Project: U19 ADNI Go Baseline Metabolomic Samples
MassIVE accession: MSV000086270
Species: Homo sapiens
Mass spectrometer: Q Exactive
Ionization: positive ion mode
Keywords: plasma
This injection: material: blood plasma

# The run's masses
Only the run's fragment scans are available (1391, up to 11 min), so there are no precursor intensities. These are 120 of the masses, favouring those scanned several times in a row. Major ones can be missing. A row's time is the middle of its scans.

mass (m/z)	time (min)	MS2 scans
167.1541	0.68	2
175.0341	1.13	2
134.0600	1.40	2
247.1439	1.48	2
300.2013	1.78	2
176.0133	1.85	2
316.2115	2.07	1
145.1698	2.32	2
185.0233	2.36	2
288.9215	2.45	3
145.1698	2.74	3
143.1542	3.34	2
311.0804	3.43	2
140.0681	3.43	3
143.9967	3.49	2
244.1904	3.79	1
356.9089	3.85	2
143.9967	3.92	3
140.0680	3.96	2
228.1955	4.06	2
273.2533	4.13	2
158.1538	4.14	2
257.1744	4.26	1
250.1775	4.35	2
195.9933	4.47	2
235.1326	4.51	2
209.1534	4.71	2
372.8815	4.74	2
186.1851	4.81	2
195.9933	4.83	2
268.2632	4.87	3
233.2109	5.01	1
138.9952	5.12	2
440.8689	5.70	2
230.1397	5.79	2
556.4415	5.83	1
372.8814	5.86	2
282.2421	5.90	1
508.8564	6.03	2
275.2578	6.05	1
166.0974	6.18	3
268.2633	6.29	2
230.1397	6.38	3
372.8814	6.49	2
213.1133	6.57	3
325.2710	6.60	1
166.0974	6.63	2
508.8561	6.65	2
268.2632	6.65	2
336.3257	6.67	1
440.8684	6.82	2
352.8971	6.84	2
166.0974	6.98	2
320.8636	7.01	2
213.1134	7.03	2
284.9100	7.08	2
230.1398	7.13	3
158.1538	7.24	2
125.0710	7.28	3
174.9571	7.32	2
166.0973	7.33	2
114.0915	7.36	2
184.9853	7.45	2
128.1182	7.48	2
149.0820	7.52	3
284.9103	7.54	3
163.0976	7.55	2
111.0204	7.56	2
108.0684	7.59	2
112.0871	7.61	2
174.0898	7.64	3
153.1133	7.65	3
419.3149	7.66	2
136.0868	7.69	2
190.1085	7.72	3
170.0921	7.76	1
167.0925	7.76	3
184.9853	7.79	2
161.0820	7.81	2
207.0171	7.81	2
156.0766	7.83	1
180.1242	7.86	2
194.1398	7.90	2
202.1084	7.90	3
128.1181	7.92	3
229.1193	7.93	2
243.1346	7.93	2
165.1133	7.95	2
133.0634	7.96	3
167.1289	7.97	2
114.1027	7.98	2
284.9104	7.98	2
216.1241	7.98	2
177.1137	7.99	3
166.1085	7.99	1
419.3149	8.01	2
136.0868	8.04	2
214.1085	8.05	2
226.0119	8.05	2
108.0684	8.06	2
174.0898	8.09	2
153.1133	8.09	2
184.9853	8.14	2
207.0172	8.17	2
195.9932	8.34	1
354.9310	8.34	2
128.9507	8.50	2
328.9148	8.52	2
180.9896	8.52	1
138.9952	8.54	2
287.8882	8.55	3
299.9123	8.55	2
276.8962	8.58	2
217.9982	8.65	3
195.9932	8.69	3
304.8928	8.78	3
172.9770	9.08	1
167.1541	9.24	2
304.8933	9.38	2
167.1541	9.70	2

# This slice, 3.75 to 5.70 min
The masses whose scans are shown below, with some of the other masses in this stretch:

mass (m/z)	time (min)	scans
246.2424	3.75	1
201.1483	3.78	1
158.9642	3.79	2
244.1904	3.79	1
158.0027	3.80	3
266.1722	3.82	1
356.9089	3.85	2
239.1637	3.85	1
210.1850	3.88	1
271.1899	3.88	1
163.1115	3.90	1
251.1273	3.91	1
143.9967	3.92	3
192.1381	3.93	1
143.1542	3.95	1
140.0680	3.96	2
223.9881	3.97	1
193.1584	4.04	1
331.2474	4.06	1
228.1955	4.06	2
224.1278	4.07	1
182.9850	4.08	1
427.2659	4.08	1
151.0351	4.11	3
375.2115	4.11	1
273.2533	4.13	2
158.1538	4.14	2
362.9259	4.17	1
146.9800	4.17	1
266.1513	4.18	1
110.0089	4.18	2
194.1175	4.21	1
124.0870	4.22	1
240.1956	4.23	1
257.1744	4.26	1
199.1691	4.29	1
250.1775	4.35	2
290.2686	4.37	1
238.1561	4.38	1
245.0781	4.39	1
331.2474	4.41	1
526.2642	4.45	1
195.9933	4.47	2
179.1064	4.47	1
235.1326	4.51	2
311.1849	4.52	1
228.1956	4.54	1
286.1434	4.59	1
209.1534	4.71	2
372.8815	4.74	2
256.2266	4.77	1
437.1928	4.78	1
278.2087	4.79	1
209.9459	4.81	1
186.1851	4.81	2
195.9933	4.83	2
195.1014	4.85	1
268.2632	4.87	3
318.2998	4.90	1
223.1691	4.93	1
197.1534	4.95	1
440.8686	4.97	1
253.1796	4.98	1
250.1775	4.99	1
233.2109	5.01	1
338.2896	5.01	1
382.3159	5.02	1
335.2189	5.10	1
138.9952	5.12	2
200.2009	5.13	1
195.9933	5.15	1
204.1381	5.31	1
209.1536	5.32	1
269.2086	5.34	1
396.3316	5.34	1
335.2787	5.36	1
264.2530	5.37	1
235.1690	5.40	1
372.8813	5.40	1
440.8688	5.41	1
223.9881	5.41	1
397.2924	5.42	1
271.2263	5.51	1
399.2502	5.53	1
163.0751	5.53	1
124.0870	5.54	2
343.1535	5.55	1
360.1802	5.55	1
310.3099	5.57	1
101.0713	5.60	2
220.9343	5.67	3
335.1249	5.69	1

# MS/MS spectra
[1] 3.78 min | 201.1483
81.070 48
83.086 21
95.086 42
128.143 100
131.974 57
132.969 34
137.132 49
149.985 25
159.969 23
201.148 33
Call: Neutral losses: CH2O2 + H2O to 137.132. Fragments with one fitting formula: 137.132 C10H17+, 128.143 C8H18N+, 95.086 C7H11+, 83.086 C6H11+, 81.070 C6H9+. Formula: undetermined. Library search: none.

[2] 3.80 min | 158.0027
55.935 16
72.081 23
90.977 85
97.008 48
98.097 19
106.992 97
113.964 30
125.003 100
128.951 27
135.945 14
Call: Formula: undetermined. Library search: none.

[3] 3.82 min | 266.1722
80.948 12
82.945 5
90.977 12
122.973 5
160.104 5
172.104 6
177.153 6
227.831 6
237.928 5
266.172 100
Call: Ion formula C13H25NNaO3+; adduct and structure open. This ion alone may not settle the call.

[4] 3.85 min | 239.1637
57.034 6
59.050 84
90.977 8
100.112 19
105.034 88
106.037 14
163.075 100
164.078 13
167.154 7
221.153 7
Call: Best ion formula, uncertain: C14H23O3+. This ion alone may not settle the call.
Assigned peaks: 221.153 = C14H21O2+ (H2O lost); 105.034 = C7H5O+; 59.050 = C3H7O+ (C11H16O2 lost); 57.034 = C3H5O+ (C11H18O2 lost)

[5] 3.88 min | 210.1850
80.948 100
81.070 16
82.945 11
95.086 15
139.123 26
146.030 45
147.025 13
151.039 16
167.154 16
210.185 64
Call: Ion formula C13H24NO+; adduct and structure open. A better scan would help confirm this. Much of the strong signal is not assigned to this ion.

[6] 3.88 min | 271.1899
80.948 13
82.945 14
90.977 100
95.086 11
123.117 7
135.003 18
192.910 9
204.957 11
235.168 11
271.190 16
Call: Ion formula C15H27O4+; adduct and structure open. A better scan would help confirm this. Much of the strong signal is not assigned to this ion.

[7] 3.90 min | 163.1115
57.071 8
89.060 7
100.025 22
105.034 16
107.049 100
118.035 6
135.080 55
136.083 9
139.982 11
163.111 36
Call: Ion formula C11H15O+; adduct and structure open. A better scan would help confirm this.
Assigned peaks: 163.111 = C11H15O+ (precursor); 135.080 = C9H11O+ (C2H4 lost); 107.049 = C7H7O+ (C4H8 lost); 105.034 = C7H5O+ (C4H10 lost); 57.071 = C4H9+ (C7H6O lost)

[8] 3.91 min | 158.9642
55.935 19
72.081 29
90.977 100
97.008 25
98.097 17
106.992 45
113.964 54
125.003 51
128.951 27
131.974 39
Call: Likely salt cluster ion. A better scan would help confirm this.

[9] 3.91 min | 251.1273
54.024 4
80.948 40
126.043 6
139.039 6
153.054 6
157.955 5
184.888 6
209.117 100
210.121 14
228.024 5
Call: Best ion formula, uncertain: C14H19O4+. This ion alone may not settle the call.
Assigned peaks: 209.117 = C12H17O3+ (C2H2O lost); 153.054 = C8H9O3+ (C6H10O lost); 139.039 = C7H7O3+ (C7H12O lost)

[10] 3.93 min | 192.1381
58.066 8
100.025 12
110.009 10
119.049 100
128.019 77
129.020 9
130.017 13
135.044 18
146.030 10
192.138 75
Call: Best ion formula, uncertain: C12H18NO+.

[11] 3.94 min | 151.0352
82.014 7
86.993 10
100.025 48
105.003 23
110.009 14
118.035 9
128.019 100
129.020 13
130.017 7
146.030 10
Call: Reads as magnesium adduct ion (MgC5H7N2O2+).

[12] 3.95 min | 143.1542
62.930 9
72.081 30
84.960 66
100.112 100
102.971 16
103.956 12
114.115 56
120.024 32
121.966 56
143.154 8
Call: Ion C8H19N2+, likely [M+H]+ of C8H18N2; structure open.
Assigned peaks: 143.154 = C8H19N2+ (precursor); 100.112 = C6H14N+ (C2H5N lost); 72.081 = C4H10N+ (C4H9N lost)

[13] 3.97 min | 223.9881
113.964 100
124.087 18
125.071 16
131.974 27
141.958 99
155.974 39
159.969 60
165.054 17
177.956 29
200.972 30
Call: Likely inorganic or metal-containing ion.

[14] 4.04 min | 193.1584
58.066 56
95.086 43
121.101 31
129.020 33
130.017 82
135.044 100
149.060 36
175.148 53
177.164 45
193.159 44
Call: Ion formula C13H21O+; adduct and structure open. Possibly formed in the source.

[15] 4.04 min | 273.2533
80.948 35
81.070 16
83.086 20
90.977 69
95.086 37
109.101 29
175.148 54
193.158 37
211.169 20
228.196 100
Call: Neutral losses: C2H7N to 228.196. Fragments with one fitting formula: 83.086 C6H11+. Formula: undetermined. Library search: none.

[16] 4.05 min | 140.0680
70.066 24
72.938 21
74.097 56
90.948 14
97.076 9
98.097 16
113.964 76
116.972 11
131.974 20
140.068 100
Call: Formula: undetermined. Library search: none.

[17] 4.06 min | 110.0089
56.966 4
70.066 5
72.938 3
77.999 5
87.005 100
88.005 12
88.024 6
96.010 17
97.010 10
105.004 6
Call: Reads as magnesium adduct ion (MgC3H4NO2+).

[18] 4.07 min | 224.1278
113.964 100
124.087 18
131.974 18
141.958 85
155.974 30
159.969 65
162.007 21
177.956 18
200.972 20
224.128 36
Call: Best ion formula, uncertain: C12H18NO3+. A better scan would help confirm this. Much of the strong signal is not assigned to this ion.

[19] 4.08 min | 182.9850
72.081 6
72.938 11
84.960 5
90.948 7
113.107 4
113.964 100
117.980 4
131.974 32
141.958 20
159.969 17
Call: Likely inorganic or metal-containing ion.

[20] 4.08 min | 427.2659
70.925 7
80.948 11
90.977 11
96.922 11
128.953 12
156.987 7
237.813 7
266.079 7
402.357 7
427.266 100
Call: Ion formula C21H40NaO7+; adduct and structure open. This ion alone may not settle the call.

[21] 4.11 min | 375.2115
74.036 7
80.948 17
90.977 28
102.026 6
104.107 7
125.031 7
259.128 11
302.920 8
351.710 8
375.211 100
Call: Fragments with one fitting formula: 104.107 C5H14NO+. Formula: undetermined. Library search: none.

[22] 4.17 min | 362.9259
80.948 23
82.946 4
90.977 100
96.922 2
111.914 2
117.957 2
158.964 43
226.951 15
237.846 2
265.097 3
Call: Likely salt cluster ion.

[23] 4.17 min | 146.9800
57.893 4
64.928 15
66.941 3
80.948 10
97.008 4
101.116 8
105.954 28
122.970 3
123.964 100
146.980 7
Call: Likely inorganic or metal-containing ion.

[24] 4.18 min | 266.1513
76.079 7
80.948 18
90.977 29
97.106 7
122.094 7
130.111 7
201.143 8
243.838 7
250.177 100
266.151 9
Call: Ion formula C13H25KNO2+; adduct and structure open. This ion alone may not settle the call. Much of the strong signal is not assigned to this ion.

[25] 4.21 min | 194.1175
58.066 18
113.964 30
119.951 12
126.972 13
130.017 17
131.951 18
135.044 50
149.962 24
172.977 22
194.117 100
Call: Ion formula C11H16NO2+; adduct and structure open. A better scan would help confirm this.

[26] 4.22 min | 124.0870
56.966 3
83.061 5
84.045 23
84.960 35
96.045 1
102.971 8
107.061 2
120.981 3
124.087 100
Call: Best ion formula, uncertain: C6H10N3+. This spectrum alone may not be enough to confirm it.

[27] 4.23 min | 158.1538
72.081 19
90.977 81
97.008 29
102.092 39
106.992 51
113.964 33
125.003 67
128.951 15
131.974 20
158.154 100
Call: Ion formula C9H20NO+; adduct and structure open. Much of the strong signal is not assigned to this ion.

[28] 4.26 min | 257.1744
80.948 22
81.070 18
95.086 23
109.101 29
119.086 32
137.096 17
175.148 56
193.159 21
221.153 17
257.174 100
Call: Tentatively the lipid FA 14:2;O2 (C14H24O4, [M+H]+).
Assigned peaks: 257.174 = C14H25O4+ (precursor); 221.153 = C14H21O2+ (2 H2O lost); 193.159 = C13H21O+ (CH2O2 + H2O lost); 175.148 = C13H19+; 137.096 = C9H13O+ (C5H12O3 lost); 119.086 = C9H11+; 109.101 = C8H13+ (C6H12O4 lost); 95.086 = C7H11+ (C7H14O4 lost); 81.070 = C6H9+ (C8H16O4 lost)

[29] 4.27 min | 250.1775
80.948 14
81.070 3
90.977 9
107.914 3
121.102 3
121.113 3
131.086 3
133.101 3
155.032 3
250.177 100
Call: Ion formula C13H25NNaO2+; adduct and structure open. This ion alone may not settle the call.

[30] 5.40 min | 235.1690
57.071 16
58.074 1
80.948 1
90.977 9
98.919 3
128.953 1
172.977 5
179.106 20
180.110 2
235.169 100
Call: [M+H]+ of C15H22O2, probably 3,5-Ditert-butyl-4-hydroxybenzaldehyde, CC(C)(C)c1cc(C=O)cc(C(C)(C)C)c1O.
Structure candidates for C15H22O2 [M+H]+, most likely first: 0.84 3,5-Ditert-butyl-4-hydroxybenzaldehyde, CC(C)(C)c1cc(C=O)cc(C(C)(C)C)c1O; 0.08 3,5-Di-tert-butylsalicylaldehyde, CC(C)(C)c1cc(C=O)c(O)c(C(C)(C)C)c1; 0.08 other
Assigned peaks: 235.169 = C15H23O2+ (precursor); 179.106 = C11H15O2+ from *c1cc(C=O)cc(C(C)(C)C)c1O; 57.071 = C4H9+ from *C(C)(C)C

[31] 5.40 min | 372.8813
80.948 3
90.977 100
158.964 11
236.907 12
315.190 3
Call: Likely inorganic or metal-containing ion.

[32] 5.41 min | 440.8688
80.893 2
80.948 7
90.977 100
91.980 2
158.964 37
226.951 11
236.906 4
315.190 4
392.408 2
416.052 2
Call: Likely inorganic or metal-containing ion.

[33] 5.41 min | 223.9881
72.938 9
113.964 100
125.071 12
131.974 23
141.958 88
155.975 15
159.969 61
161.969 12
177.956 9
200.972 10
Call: Likely inorganic or metal-containing ion.

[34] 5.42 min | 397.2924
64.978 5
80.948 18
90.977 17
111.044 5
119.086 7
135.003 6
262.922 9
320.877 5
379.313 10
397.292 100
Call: Fragments with one fitting formula: 119.086 C9H11+, 111.044 C6H7O2+. Formula: undetermined. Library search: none.

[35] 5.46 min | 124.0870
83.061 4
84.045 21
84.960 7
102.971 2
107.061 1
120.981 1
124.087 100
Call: Best ion formula, uncertain: C6H10N3+.

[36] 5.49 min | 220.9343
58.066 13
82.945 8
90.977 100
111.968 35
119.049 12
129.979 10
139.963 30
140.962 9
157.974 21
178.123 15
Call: Likely inorganic or metal-containing ion.

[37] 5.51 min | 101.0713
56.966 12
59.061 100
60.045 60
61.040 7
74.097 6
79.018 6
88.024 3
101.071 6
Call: Best ion formula, uncertain: C4H9N2O+.
Assigned peaks: 101.071 = C4H9N2O+ (precursor); 60.045 = C2H6NO+ (C2H3N lost); 59.061 = C2H7N2+ (C2H2O lost)

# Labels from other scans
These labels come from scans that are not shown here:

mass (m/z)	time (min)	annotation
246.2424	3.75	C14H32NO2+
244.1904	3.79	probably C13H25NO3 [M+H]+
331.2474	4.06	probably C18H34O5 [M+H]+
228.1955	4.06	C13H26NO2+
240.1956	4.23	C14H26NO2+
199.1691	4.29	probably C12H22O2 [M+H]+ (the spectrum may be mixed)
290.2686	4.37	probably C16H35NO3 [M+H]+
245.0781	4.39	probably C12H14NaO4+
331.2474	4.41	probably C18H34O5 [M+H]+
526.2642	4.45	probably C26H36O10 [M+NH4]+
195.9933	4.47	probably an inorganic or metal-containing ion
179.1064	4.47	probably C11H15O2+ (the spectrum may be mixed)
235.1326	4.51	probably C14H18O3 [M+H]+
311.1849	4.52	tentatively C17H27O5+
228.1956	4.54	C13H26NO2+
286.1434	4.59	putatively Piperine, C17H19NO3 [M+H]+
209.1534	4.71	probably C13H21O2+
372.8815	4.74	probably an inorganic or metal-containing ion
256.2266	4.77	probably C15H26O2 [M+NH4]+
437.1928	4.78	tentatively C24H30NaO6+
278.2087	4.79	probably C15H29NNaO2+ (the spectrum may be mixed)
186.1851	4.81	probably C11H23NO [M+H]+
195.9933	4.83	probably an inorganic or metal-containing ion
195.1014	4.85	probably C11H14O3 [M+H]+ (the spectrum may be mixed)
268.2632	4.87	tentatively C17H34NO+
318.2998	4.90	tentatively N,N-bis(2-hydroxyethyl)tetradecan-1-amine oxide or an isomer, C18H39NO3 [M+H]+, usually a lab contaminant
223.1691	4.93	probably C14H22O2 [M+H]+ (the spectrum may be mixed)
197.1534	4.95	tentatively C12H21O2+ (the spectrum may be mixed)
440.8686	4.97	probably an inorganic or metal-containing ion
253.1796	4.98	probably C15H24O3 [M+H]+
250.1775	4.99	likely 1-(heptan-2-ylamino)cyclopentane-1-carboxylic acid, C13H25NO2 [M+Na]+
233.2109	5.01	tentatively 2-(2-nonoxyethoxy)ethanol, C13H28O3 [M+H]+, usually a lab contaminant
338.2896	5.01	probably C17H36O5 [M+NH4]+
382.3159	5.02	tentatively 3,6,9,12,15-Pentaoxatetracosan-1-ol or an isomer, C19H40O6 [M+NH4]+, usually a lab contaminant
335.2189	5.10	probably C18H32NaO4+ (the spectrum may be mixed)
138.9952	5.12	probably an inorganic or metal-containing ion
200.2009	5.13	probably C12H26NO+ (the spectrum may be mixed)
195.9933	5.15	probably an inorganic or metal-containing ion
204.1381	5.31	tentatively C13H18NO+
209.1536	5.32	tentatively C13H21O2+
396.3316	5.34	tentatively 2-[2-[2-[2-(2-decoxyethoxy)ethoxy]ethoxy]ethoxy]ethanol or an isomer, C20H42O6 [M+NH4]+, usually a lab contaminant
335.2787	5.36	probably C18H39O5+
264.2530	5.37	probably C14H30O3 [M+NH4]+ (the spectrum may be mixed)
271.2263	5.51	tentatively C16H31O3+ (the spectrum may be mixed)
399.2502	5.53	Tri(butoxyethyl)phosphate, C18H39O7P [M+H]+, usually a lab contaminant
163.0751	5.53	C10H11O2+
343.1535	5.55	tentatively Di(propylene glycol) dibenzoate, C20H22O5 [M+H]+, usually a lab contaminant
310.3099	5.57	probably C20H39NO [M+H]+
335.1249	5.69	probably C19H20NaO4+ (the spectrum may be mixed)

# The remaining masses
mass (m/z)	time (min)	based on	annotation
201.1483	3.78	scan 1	unknown
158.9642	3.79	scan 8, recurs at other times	probably a salt cluster ion (perhaps background, or a peak's tail)
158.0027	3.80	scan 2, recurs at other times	unknown (perhaps background, or a peak's tail)
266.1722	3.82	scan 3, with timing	probably [M+Na]+ of the molecule that gives 244.1904 (C13H25NO3)
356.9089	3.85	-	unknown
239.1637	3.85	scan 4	tentatively C14H23O3+
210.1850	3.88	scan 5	probably C13H24NO+ (the spectrum may be mixed)
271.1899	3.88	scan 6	probably C15H27O4+ (the spectrum may be mixed)
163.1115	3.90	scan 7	probably C11H15O+
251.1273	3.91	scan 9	tentatively C14H19O4+
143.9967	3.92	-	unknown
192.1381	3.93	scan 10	tentatively C12H18NO+
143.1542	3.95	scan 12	probably C8H18N2 [M+H]+
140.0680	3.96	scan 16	unknown
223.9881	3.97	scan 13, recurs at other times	probably an inorganic or metal-containing ion (perhaps background, or a peak's tail)
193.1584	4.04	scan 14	probably C13H21O+
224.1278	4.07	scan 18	tentatively C12H18NO3+ (the spectrum may be mixed)
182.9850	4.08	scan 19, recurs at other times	probably an inorganic or metal-containing ion (perhaps background, or a peak's tail)
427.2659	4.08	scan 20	probably C21H40NaO7+
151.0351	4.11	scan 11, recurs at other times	probably a magnesium adduct ion (perhaps background, or a peak's tail)
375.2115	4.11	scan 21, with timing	probably [M+2Na-H]+ of the molecule that gives 331.2474 (C18H34O5)
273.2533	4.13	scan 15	unknown
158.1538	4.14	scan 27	probably C9H20NO+ (the spectrum may be mixed)
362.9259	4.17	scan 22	probably a salt cluster ion
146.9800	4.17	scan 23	probably an inorganic or metal-containing ion
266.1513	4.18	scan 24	probably C13H25KNO2+ (the spectrum may be mixed)
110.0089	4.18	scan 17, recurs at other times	probably a magnesium adduct ion (perhaps background, or a peak's tail)
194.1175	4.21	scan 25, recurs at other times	probably C11H16NO2+ (perhaps background, or a peak's tail)
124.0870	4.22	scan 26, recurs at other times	tentatively C6H10N3+ (perhaps background, or a peak's tail)
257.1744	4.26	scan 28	tentatively FA 14:2;O2, C14H24O4 [M+H]+
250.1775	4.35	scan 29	probably C13H25NNaO2+
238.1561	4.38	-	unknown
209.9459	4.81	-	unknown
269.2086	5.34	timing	probably [M+Na]+ of the molecule that gives 264.2530 (C14H30O3)
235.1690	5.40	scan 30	likely 3,5-Ditert-butyl-4-hydroxybenzaldehyde, C15H22O2 [M+H]+, usually a lab contaminant
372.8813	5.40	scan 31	probably an inorganic or metal-containing ion
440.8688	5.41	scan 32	probably an inorganic or metal-containing ion
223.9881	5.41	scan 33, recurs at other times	probably an inorganic or metal-containing ion (perhaps background, or a peak's tail)
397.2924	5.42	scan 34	unknown
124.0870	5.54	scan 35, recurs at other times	tentatively C6H10N3+ (perhaps background, or a peak's tail)
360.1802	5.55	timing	probably [M+NH4]+ of the molecule that gives 343.1535 (tentatively Di(propylene glycol) dibenzoate), usually a lab contaminant
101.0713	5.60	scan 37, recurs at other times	tentatively C4H9N2O+ (perhaps background, or a peak's tail)
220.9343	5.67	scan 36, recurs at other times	probably an inorganic or metal-containing ion (perhaps background, or a peak's tail)

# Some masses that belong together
- At 3.79 min, 2 masses probably come from one molecule, C13H25NO3: 244.1904 [M+H]+ and 266.1722 [M+Na]+.
- At 4.06 min, 2 masses probably come from one molecule, C18H34O5: 331.2474 [M+H]+ and 375.2115 [M+2Na-H]+.
- At 5.37 min, 2 masses probably come from one molecule, C14H30O3: 264.2530 [M+NH4]+ and 269.2086 [M+Na]+.
- At 5.55 min, 2 masses probably come from one molecule, tentatively Di(propylene glycol) dibenzoate (C20H22O5), usually a lab contaminant: 343.1535 [M+H]+ and 360.1802 [M+NH4]+.